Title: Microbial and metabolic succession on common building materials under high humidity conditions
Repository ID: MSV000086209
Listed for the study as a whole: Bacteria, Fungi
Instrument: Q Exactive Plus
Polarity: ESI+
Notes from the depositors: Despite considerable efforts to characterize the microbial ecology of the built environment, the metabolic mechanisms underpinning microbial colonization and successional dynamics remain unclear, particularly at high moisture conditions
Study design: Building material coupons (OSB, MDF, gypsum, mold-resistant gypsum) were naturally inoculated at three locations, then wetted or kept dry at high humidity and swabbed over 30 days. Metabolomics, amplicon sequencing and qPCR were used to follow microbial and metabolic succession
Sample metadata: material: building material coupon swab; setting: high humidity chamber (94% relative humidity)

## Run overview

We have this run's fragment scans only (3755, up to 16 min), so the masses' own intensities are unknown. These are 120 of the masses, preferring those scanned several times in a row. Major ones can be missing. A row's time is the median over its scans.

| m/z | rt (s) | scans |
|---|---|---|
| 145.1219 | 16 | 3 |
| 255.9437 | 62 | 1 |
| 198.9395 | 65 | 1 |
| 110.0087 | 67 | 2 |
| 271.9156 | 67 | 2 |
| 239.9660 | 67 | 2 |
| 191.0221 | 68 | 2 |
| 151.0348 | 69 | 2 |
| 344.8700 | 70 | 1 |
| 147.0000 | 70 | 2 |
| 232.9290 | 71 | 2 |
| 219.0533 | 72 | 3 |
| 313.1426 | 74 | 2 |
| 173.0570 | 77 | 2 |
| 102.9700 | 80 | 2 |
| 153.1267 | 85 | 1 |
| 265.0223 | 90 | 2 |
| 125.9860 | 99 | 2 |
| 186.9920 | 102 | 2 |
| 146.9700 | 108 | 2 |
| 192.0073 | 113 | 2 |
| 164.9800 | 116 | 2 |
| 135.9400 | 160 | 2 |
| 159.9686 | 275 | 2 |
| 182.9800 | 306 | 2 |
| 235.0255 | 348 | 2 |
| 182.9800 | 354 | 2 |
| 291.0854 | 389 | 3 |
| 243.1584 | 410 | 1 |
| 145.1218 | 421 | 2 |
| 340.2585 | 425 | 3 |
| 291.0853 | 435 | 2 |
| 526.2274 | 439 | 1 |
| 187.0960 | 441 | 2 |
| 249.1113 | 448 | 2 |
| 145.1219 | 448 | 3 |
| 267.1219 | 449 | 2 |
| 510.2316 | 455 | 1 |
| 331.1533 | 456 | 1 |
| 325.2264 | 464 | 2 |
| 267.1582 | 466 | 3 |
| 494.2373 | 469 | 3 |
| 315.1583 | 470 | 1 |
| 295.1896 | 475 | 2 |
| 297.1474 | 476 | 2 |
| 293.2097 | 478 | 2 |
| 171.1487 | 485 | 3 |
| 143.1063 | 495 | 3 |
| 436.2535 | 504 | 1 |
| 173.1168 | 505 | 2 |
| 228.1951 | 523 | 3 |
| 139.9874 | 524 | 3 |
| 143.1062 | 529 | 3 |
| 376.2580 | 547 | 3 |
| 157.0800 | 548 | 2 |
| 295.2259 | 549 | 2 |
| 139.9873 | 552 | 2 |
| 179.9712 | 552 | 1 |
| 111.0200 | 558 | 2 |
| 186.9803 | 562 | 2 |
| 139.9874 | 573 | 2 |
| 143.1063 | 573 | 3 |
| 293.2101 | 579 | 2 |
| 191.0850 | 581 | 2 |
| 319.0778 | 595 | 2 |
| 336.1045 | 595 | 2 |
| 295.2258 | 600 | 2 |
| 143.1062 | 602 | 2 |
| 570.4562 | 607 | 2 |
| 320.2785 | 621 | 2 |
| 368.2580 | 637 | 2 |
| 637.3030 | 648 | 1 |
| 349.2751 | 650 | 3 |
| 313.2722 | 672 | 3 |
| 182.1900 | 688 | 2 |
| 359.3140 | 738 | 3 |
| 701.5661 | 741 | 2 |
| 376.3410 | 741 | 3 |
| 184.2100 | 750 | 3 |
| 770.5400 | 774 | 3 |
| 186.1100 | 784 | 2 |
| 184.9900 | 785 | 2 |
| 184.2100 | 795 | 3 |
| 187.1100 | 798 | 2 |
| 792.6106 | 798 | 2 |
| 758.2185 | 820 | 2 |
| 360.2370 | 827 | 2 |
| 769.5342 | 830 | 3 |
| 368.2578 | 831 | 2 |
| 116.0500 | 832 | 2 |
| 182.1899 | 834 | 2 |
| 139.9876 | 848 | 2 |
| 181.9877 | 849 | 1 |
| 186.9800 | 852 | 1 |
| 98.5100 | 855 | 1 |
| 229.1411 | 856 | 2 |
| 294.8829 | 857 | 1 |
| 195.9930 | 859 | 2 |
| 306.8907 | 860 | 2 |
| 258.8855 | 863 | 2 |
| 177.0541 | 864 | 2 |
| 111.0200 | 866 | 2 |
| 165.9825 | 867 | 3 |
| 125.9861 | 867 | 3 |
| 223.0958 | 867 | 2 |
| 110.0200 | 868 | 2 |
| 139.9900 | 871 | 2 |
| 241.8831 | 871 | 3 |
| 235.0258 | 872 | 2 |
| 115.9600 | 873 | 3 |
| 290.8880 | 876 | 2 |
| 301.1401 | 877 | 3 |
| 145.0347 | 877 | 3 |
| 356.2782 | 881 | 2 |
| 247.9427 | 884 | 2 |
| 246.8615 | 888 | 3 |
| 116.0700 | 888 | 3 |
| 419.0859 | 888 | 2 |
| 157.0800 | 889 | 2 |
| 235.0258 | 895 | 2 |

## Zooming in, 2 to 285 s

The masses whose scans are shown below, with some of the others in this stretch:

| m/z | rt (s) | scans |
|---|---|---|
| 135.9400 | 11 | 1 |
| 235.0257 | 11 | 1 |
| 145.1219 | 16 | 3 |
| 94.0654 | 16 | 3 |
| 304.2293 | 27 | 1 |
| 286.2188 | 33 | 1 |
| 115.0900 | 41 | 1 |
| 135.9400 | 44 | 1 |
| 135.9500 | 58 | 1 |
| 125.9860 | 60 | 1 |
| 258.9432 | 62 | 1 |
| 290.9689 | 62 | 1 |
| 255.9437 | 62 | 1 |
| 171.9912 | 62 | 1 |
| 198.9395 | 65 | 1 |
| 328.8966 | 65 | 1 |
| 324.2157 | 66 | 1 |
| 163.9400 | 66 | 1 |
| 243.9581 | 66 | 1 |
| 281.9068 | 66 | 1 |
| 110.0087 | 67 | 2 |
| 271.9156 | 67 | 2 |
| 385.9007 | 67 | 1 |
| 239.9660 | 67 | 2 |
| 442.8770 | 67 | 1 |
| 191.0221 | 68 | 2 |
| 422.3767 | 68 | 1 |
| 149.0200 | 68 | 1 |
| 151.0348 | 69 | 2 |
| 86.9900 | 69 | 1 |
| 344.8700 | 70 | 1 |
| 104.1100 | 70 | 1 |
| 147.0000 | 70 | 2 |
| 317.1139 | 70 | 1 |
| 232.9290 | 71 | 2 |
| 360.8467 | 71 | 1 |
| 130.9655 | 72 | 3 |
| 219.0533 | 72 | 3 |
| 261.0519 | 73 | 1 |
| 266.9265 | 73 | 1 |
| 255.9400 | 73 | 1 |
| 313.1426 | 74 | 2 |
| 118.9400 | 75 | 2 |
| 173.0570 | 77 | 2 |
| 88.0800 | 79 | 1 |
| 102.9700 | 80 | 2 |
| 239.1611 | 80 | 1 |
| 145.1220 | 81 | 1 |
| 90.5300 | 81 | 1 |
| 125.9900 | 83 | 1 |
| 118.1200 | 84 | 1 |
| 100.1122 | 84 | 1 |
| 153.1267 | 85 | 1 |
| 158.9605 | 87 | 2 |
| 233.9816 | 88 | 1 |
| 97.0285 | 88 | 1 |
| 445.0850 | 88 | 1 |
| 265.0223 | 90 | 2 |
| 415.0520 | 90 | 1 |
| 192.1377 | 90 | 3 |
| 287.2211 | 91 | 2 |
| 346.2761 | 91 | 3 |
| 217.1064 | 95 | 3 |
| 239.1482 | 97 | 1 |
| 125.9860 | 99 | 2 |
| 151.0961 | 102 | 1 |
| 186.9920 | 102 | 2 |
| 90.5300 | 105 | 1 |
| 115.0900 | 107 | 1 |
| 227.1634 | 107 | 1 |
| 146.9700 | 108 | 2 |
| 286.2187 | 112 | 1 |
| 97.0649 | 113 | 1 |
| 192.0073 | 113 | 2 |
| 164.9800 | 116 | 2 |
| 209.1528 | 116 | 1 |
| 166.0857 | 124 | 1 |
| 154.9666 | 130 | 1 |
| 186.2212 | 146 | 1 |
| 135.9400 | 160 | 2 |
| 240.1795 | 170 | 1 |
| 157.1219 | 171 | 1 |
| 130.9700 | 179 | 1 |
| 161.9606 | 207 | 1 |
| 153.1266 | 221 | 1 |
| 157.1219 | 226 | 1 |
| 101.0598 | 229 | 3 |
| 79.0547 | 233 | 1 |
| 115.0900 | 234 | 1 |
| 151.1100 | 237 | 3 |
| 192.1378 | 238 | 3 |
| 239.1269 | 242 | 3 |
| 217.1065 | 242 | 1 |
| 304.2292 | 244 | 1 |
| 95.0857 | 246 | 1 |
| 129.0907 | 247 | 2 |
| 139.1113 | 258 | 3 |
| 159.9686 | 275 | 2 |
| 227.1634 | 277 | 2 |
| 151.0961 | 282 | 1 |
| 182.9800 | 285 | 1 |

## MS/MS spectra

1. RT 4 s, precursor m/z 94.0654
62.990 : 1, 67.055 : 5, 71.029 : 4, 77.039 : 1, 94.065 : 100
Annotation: Tentative composition C6H8N+. Estimated probability 0.58.
Peaks:
- m/z 67.055 C5H7+ (HCN lost)
- m/z 77.039 C6H5+ (NH3 lost)
- m/z 94.065 C6H8N+ precursor

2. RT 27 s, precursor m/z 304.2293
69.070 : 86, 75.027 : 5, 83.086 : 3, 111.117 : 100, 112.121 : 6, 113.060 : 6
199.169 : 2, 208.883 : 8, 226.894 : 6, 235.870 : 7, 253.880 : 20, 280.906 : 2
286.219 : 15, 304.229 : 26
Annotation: Precursor loses H2O to 286.219. Formula candidates: C16H34NO2S+, score 0.51. If right, neutral C16H33NO2S, [M+H]+. Assuming C16H34NO2S+: assigned ions: 286.219 C16H32NOS+, 113.060 C6H9O2+, 111.117 C8H15+, 75.027 C3H7S+, 69.070 C5H9+.

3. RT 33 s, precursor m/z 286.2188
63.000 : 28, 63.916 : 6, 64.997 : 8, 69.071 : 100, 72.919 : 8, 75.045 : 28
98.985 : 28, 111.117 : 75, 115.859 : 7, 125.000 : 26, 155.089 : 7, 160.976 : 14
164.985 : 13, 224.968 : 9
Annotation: By mass alone: 111.117 C8H15+, 75.045 C3H7O2+, 69.071 C5H9+. Formula candidates: C16H32NOS+, score 0.35.

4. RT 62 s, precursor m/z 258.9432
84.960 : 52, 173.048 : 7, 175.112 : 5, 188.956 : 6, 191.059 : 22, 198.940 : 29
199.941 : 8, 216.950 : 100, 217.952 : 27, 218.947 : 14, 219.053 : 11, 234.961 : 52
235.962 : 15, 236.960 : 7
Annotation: Reads as inorganic or metal-containing ion. Estimated probability 0.80.

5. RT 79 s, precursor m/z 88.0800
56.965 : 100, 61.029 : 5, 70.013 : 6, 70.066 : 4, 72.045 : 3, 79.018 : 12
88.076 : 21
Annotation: No confident match or formula.

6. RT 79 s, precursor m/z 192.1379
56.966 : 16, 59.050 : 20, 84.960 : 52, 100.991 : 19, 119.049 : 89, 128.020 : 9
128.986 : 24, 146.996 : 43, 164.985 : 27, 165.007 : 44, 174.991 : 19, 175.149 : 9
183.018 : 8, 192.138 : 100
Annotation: Tentative composition C12H18NO+. Much of the strong signal is not assigned to this ion.

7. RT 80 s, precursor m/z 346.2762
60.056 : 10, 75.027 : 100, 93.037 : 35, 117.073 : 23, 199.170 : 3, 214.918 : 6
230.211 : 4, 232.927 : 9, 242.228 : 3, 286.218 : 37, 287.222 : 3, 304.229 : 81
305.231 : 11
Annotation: Precursor loses C3H6 to 304.229. Formula candidates: C19H40NO2S+, score 0.22.

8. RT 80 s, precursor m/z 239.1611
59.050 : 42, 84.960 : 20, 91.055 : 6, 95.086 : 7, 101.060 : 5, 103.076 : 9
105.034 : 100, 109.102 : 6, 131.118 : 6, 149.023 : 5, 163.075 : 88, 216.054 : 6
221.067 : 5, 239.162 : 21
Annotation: Tentative composition C12H24NaO3+. This spectrum alone may not be enough to confirm it.

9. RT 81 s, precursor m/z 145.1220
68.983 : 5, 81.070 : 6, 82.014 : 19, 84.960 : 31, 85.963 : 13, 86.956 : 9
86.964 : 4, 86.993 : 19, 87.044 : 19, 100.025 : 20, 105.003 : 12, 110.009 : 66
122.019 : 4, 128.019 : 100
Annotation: C8H17O2+; most likely C8H16O2 as [M+H]+. No structure assigned. Much of the strong signal is not assigned to this ion.

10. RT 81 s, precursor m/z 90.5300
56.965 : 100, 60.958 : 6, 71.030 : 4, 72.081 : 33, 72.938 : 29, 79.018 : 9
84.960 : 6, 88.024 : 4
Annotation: Unassigned.

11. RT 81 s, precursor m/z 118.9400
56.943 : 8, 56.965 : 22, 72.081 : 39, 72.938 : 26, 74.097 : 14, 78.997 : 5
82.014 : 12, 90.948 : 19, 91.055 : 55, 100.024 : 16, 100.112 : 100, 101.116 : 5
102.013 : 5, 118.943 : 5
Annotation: No confident match or formula.

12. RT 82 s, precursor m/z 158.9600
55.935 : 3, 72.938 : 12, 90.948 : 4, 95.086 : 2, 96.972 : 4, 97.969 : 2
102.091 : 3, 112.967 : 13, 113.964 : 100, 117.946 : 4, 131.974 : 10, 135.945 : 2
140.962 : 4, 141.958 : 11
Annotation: Reads as inorganic or metal-containing ion. Estimated probability 0.80.

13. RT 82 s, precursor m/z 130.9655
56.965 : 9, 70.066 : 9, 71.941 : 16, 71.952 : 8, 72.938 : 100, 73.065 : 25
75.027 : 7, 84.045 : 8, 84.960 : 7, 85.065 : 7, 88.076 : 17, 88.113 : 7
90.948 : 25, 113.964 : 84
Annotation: Probably not a sample metabolite as such: iron adduct ion, FeC2H5NO2+. This scan alone may not settle the call. Estimated probability 0.94.

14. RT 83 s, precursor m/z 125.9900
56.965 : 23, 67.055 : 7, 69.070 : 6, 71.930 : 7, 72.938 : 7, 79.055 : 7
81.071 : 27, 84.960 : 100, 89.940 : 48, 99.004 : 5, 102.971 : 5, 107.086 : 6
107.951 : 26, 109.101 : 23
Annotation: Reads as inorganic or metal-containing ion. Estimated probability 0.80.

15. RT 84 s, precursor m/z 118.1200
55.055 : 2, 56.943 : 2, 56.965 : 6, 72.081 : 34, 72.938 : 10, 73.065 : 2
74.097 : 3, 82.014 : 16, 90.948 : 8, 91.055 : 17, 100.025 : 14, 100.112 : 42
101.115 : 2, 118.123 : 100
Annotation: C6H16NO+; most likely C6H15NO as [M+H]+. No structure assigned. Estimated probability 0.88.
Peaks:
- m/z 72.081 C4H10N+ (C2H6O lost)
- m/z 74.097 C4H12N+ (C2H4O lost)
- m/z 100.112 C6H14N+ (H2O lost)
- m/z 118.123 C6H16NO+ precursor
Possible structures for C6H15NO [M+H]+ (probability):
- N,N-Diethylethanolamine, CCN(CC)CCO, p=0.22
- 3-(propylamino)propan-1-ol, CCCNCCCO, p=0.03
- 1-[methyl(propyl)amino]ethanol, CCCN(C)C(C)O, p=0.03
- something else, p=0.72

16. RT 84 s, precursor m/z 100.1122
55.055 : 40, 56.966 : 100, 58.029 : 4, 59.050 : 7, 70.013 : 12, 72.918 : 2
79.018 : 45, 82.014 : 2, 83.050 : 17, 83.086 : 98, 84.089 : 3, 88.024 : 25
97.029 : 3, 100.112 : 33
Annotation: Ion formula C6H14N+; adduct and structure open.

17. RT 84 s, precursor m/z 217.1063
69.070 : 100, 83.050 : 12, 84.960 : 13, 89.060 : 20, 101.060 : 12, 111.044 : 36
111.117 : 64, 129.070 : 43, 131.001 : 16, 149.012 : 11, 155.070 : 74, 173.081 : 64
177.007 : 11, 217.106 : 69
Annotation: C10H17O5+; most likely C10H16O5 as [M+H]+. No structure assigned. Estimated probability 0.86.
Peaks:
- m/z 69.070 C5H9+
- m/z 83.050 C5H7O+
- m/z 89.060 C4H9O2+
- m/z 101.060 C5H9O2+
- m/z 111.044 C6H7O2+
- m/z 111.117 C8H15+
- m/z 155.070 C8H11O3+ (C2H6O2 lost)
- m/z 173.081 C8H13O4+ (C2H4O lost)
- m/z 217.106 C10H17O5+ precursor

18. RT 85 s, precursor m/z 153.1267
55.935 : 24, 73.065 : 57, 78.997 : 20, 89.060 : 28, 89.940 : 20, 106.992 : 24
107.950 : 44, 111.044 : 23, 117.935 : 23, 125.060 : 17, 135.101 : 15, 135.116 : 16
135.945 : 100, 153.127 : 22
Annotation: C10H17O+; most likely C10H16O as [M+H]+. No structure assigned. Much of the strong signal is not assigned to this ion.

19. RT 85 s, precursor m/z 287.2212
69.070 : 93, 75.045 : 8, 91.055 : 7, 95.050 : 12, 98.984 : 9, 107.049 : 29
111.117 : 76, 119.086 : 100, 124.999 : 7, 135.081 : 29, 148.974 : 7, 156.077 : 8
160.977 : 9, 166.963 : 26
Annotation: [M+H]+ of C16H30O4, probably 2,2,4-Trimethyl-1,3-pentadienol diisobutyrate, CC(C)C(=O)OCC(C)(C)C(OC(=O)C(C)C)C(C)C. Estimated probability 0.79.
Peaks:
- m/z 69.070 C5H9+
- m/z 75.045 C3H7O2+
- m/z 91.055 C7H7+
- m/z 95.050 C6H7O+
- m/z 107.049 C7H7O+
- m/z 111.117 C8H15+
- m/z 119.086 C9H11+
- m/z 135.081 C9H11O+
Possible structures for C16H30O4 [M+H]+ (probability):
- 2,2,4-Trimethyl-1,3-pentadienol diisobutyrate, CC(C)C(=O)OCC(C)(C)C(OC(=O)C(C)C)C(C)C, p=0.79
- something else, p=0.21

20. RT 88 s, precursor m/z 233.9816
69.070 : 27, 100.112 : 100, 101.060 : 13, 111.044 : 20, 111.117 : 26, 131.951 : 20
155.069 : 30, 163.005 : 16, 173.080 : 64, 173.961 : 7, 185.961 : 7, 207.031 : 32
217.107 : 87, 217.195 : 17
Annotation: No annotation.

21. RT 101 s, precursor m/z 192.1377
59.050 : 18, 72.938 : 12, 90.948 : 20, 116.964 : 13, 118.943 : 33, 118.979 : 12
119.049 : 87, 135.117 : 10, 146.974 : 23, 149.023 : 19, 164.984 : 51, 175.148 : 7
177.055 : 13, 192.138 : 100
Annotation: Ion formula C12H18NO+; adduct and structure open.

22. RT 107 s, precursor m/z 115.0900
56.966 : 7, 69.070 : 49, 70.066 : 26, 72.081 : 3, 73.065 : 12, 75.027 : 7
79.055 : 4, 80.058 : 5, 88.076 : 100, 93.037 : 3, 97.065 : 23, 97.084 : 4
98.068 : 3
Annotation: No confident match or formula.

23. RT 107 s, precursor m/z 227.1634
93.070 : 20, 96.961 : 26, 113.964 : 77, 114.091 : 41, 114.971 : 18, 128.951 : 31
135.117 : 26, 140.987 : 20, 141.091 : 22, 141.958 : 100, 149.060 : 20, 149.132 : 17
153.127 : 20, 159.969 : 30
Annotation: Tentative composition C13H23O3+. Much of the strong signal is not assigned to this ion.

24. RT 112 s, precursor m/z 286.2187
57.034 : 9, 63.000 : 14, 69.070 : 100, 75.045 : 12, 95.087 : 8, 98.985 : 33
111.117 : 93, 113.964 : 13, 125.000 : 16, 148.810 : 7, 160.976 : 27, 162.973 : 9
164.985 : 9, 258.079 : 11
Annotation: By mass alone: 111.117 C8H15+, 75.045 C3H7O2+, 69.070 C5H9+.

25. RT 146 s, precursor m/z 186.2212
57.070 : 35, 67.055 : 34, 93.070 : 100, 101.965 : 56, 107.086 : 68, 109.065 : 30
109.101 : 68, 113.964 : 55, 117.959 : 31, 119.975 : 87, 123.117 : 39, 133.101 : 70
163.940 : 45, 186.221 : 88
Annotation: Tentative composition C12H28N+. Much of the strong signal is not assigned to this ion.

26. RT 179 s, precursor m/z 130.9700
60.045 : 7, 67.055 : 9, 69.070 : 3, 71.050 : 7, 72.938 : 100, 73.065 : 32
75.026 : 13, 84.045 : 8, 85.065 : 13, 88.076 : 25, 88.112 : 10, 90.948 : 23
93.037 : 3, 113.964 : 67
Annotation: No confident match or formula.

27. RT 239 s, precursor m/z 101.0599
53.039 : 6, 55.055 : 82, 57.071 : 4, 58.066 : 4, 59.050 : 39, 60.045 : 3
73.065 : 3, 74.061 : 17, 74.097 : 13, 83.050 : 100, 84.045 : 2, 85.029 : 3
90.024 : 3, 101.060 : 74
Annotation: Ion formula C5H9O2+; adduct and structure open. May be an in-source fragment. Estimated probability 1.00.
Peaks:
- m/z 53.039 C4H5+ (CH4O2 lost)
- m/z 55.055 C4H7+ (CH2O2 lost)
- m/z 59.050 C3H7O+ (C2H2O lost)
- m/z 83.050 C5H7O+ (H2O lost)
- m/z 101.060 C5H9O2+ precursor

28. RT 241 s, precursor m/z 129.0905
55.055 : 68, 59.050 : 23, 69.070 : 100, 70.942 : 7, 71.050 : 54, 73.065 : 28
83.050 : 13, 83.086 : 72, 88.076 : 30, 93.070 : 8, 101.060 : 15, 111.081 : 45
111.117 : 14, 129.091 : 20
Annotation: C7H13O2+; most likely C7H12O2 as [M+H]+. No structure assigned. Estimated probability 0.92.
Peaks:
- m/z 55.055 C4H7+ (C3H6O2 lost)
- m/z 59.050 C3H7O+ (C4H6O lost)
- m/z 69.070 C5H9+ (C2H4O2 lost)
- m/z 71.050 C4H7O+ (C3H6O lost)
- m/z 73.065 C4H9O+ (C3H4O lost)
- m/z 83.050 C5H7O+ (C2H6O lost)
- m/z 83.086 C6H11+ (CH2O2 lost)
- m/z 93.070 C7H9+ (2 H2O lost)
- m/z 101.060 C5H9O2+ (C2H4 lost)
- m/z 111.081 C7H11O+ (H2O lost)
- m/z 129.091 C7H13O2+ precursor

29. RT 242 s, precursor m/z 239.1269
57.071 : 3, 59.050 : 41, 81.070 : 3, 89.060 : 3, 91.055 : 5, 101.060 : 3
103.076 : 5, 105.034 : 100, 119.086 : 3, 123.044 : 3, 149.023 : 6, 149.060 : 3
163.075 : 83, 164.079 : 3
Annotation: C13H19O4+; most likely C13H18O4 as [M+H]+. No structure assigned. Estimated probability 0.99.
Peaks:
- m/z 59.050 C3H7O+
- m/z 91.055 C7H7+
- m/z 103.076 C5H11O2+
- m/z 105.034 C7H5O+
- m/z 163.075 C10H11O2+ (C3H8O2 lost)
Possible structures for C13H18O4 [M+H]+ (probability):
- 2-[2-(2-methoxyethoxy)ethoxy]-1-phenylethanone, COCCOCCOCC(=O)c1ccccc1, p=0.14
- 1-(2-hydroxypropoxy)propan-2-yl benzoate, CC(O)COCC(C)OC(=O)c1ccccc1, p=0.09
- something else, p=0.77

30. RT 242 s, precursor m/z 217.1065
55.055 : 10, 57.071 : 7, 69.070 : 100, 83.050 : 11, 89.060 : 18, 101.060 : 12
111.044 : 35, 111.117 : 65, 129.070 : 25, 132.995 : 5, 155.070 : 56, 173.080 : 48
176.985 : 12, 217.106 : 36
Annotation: Ion formula C10H17O5+; adduct and structure open. Estimated probability 0.93.
Peaks:
- m/z 55.055 C4H7+
- m/z 57.071 C4H9+
- m/z 69.070 C5H9+
- m/z 83.050 C5H7O+
- m/z 89.060 C4H9O2+
- m/z 101.060 C5H9O2+
- m/z 111.044 C6H7O2+
- m/z 111.117 C8H15+
- m/z 155.070 C8H11O3+ (C2H6O2 lost)
- m/z 173.080 C8H13O4+ (C2H4O lost)
- m/z 217.106 C10H17O5+ precursor

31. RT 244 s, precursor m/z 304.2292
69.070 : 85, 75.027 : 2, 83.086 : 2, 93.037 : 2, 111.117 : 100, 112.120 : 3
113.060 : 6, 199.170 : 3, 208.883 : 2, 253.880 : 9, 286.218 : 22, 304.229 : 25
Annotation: Precursor loses H2O to 286.218. By mass alone: 111.117 C8H15+, 69.070 C5H9+. Formula candidates: C16H34NO2S+, score 0.47.

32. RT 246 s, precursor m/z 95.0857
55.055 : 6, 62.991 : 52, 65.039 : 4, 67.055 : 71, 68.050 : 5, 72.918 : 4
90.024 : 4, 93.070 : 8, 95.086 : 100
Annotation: Ion formula C7H11+; adduct and structure open. Estimated probability 0.90.
Peaks:
- m/z 55.055 C4H7+ (C3H4 lost)
- m/z 65.039 C5H5+ (C2H6 lost)
- m/z 67.055 C5H7+ (C2H4 lost)
- m/z 95.086 C7H11+ precursor

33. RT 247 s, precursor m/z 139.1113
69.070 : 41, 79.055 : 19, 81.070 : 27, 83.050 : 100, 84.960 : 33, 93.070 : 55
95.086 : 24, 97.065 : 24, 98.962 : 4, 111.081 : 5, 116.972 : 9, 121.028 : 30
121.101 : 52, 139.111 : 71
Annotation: Ion formula C9H15O+; adduct and structure open. Estimated probability 1.00.
Peaks:
- m/z 69.070 C5H9+ (C4H6O lost)
- m/z 79.055 C6H7+ (C3H8O lost)
- m/z 81.070 C6H9+ (C3H6O lost)
- m/z 83.050 C5H7O+ (C4H8 lost)
- m/z 93.070 C7H9+ (C2H6O lost)
- m/z 95.086 C7H11+ (C2H4O lost)
- m/z 97.065 C6H9O+ (C3H6 lost)
- m/z 111.081 C7H11O+ (C2H4 lost)
- m/z 121.101 C9H13+ (H2O lost)
- m/z 139.111 C9H15O+ precursor

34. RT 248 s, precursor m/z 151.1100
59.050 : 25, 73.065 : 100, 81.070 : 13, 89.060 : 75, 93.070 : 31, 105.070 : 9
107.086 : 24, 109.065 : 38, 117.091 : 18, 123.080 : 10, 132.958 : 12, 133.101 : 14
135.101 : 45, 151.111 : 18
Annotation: Ion formula C10H15O+; adduct and structure open. Estimated probability 0.92.
Peaks:
- m/z 59.050 C3H7O+ (C7H8 lost)
- m/z 73.065 C4H9O+ (C6H6 lost)
- m/z 81.070 C6H9+ (C4H6O lost)
- m/z 93.070 C7H9+ (C3H6O lost)
- m/z 105.070 C8H9+ (C2H6O lost)
- m/z 107.086 C8H11+ (C2H4O lost)
- m/z 109.065 C7H9O+ (C3H6 lost)
- m/z 123.080 C8H11O+ (C2H4 lost)
- m/z 133.101 C10H13+ (H2O lost)
- m/z 151.111 C10H15O+ precursor

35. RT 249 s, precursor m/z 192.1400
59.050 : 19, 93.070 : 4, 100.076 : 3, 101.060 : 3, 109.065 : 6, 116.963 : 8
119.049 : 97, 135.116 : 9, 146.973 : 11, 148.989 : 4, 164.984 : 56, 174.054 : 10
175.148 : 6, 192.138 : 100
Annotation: Ion formula C12H18NO+; adduct and structure open. Estimated probability 0.92.
Peaks:
- m/z 59.050 C3H7O+
- m/z 109.065 C7H9O+ (C5H9N lost)
- m/z 119.049 C8H7O+ (C4H11N lost)
- m/z 135.116 C10H15+ (C2H3NO lost)
- m/z 192.138 C12H18NO+ precursor

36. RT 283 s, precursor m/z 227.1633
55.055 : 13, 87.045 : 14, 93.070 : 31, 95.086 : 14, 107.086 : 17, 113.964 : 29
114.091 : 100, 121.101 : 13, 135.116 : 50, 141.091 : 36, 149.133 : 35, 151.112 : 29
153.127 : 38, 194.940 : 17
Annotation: C13H23O3+; most likely C13H22O3 as [M+H]+. No structure assigned. Estimated probability 0.73.
Peaks:
- m/z 55.055 C4H7+
- m/z 87.045 C4H7O2+
- m/z 93.070 C7H9+
- m/z 95.086 C7H11+
- m/z 107.086 C8H11+
- m/z 121.101 C9H13+
- m/z 135.116 C10H15+ (C3H8O3 lost)
- m/z 141.091 C8H13O2+ (C5H10O lost)
- m/z 149.133 C11H17+ (C2H6O3 lost)
- m/z 151.112 C10H15O+ (C3H8O2 lost)
- m/z 153.127 C10H17O+ (C3H6O2 lost)
Possible structures for C13H22O3 [M+H]+ (probability):
- Methyl dihydrojasmonate, CCCCCC1C(=O)CCC1CC(=O)OC, p=0.10
- something else, p=0.90

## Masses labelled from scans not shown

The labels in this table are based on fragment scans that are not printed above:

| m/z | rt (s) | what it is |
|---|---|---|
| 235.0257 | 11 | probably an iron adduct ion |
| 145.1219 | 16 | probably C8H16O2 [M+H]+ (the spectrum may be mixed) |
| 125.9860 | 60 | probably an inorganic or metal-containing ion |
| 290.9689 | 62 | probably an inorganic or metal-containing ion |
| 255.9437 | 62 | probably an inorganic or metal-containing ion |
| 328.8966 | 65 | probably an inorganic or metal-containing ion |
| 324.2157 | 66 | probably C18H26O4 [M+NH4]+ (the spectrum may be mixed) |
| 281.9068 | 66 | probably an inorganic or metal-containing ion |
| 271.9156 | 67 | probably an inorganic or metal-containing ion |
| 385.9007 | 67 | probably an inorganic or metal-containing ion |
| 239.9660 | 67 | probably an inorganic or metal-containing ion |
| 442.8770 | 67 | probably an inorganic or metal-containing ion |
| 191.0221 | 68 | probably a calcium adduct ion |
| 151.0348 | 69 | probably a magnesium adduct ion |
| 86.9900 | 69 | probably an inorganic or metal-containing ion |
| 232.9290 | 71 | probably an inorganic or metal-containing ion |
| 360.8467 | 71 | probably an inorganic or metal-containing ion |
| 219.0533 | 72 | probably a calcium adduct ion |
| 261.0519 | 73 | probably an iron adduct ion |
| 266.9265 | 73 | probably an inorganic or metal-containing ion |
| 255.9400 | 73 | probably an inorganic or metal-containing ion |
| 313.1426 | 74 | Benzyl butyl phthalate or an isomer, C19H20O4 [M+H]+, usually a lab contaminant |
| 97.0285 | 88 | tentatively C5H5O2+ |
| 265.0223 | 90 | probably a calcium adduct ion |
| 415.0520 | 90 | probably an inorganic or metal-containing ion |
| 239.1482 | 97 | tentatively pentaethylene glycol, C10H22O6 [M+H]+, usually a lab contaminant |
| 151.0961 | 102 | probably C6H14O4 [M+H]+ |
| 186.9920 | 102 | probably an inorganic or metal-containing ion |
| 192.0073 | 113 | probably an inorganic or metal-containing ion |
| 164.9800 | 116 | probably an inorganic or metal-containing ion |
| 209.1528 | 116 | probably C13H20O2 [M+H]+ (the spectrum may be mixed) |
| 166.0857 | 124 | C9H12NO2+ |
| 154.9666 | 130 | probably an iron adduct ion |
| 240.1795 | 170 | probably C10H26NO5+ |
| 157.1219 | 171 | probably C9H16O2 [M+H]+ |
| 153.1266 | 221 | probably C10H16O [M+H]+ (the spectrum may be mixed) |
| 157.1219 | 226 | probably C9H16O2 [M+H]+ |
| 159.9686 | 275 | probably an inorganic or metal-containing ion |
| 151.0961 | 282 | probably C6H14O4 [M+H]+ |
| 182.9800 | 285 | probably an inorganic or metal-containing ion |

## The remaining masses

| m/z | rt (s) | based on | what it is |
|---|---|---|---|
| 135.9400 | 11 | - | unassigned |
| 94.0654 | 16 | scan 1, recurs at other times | tentatively C6H8N+ (perhaps background, or a peak's tail) |
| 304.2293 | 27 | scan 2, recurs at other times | unassigned (perhaps background, or a peak's tail) |
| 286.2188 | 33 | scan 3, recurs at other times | unassigned (perhaps background, or a peak's tail) |
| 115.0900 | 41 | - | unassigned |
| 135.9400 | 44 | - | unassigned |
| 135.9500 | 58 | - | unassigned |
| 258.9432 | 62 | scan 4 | probably an inorganic or metal-containing ion |
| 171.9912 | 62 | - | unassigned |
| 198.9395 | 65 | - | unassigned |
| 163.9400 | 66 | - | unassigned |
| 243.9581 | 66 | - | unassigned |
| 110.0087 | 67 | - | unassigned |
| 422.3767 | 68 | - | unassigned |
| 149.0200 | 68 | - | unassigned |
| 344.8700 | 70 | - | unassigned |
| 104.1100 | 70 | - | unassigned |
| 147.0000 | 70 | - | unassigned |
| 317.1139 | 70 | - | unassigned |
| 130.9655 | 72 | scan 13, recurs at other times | probably an iron adduct ion (perhaps background, or a peak's tail) |
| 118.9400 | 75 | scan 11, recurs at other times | unassigned (perhaps background, or a peak's tail) |
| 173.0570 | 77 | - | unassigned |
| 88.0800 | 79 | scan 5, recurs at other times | unassigned (perhaps background, or a peak's tail) |
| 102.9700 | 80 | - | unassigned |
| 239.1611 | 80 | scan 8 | tentatively C12H24NaO3+ |
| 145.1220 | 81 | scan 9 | probably C8H16O2 [M+H]+ (the spectrum may be mixed) |
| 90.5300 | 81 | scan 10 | unassigned |
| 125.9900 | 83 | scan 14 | probably an inorganic or metal-containing ion |
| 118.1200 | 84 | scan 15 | probably C6H15NO [M+H]+ |
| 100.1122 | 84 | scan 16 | probably C6H14N+ |
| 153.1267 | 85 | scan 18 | probably C10H16O [M+H]+ (the spectrum may be mixed) |
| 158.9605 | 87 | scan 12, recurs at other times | probably an inorganic or metal-containing ion (perhaps background, or a peak's tail) |
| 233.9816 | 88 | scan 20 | unassigned |
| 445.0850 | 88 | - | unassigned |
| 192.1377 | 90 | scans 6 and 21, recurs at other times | tentatively C12H18NO+ (the spectrum may be mixed) (perhaps background, or a peak's tail) |
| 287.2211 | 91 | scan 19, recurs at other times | likely 2,2,4-Trimethyl-1,3-pentadienol diisobutyrate, C16H30O4 [M+H]+, usually a lab contaminant (perhaps background, or a peak's tail) |
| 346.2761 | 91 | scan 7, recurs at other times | unassigned (perhaps background, or a peak's tail) |
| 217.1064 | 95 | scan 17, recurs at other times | probably C10H16O5 [M+H]+ (perhaps background, or a peak's tail) |
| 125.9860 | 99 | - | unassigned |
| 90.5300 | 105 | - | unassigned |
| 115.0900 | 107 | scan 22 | unassigned |
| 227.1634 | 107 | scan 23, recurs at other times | tentatively C13H23O3+ (the spectrum may be mixed) (perhaps background, or a peak's tail) |
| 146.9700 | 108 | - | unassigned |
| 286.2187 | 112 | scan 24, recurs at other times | unassigned (perhaps background, or a peak's tail) |
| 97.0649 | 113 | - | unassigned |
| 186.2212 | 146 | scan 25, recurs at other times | tentatively C12H28N+ (the spectrum may be mixed) (perhaps background, or a peak's tail) |
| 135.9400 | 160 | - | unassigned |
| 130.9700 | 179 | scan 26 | unassigned |
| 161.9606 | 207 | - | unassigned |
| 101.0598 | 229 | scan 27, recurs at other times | C5H9O2+ (perhaps background, or a peak's tail) |
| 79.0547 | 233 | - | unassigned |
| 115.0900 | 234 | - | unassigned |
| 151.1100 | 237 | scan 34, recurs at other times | C10H15O+ (perhaps background, or a peak's tail) |
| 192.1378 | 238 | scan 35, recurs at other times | C12H18NO+ (perhaps background, or a peak's tail) |
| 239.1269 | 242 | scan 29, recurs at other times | probably C13H18O4 [M+H]+ (perhaps background, or a peak's tail) |
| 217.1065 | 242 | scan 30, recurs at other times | C10H17O5+ (perhaps background, or a peak's tail) |
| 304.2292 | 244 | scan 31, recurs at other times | unassigned (perhaps background, or a peak's tail) |
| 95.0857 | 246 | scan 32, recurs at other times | C7H11+ (perhaps background, or a peak's tail) |
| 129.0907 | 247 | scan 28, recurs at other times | probably C7H12O2 [M+H]+ (perhaps background, or a peak's tail) |
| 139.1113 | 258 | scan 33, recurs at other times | C9H15O+ (perhaps background, or a peak's tail) |
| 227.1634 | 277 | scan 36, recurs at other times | probably C13H22O3 [M+H]+ (perhaps background, or a peak's tail) |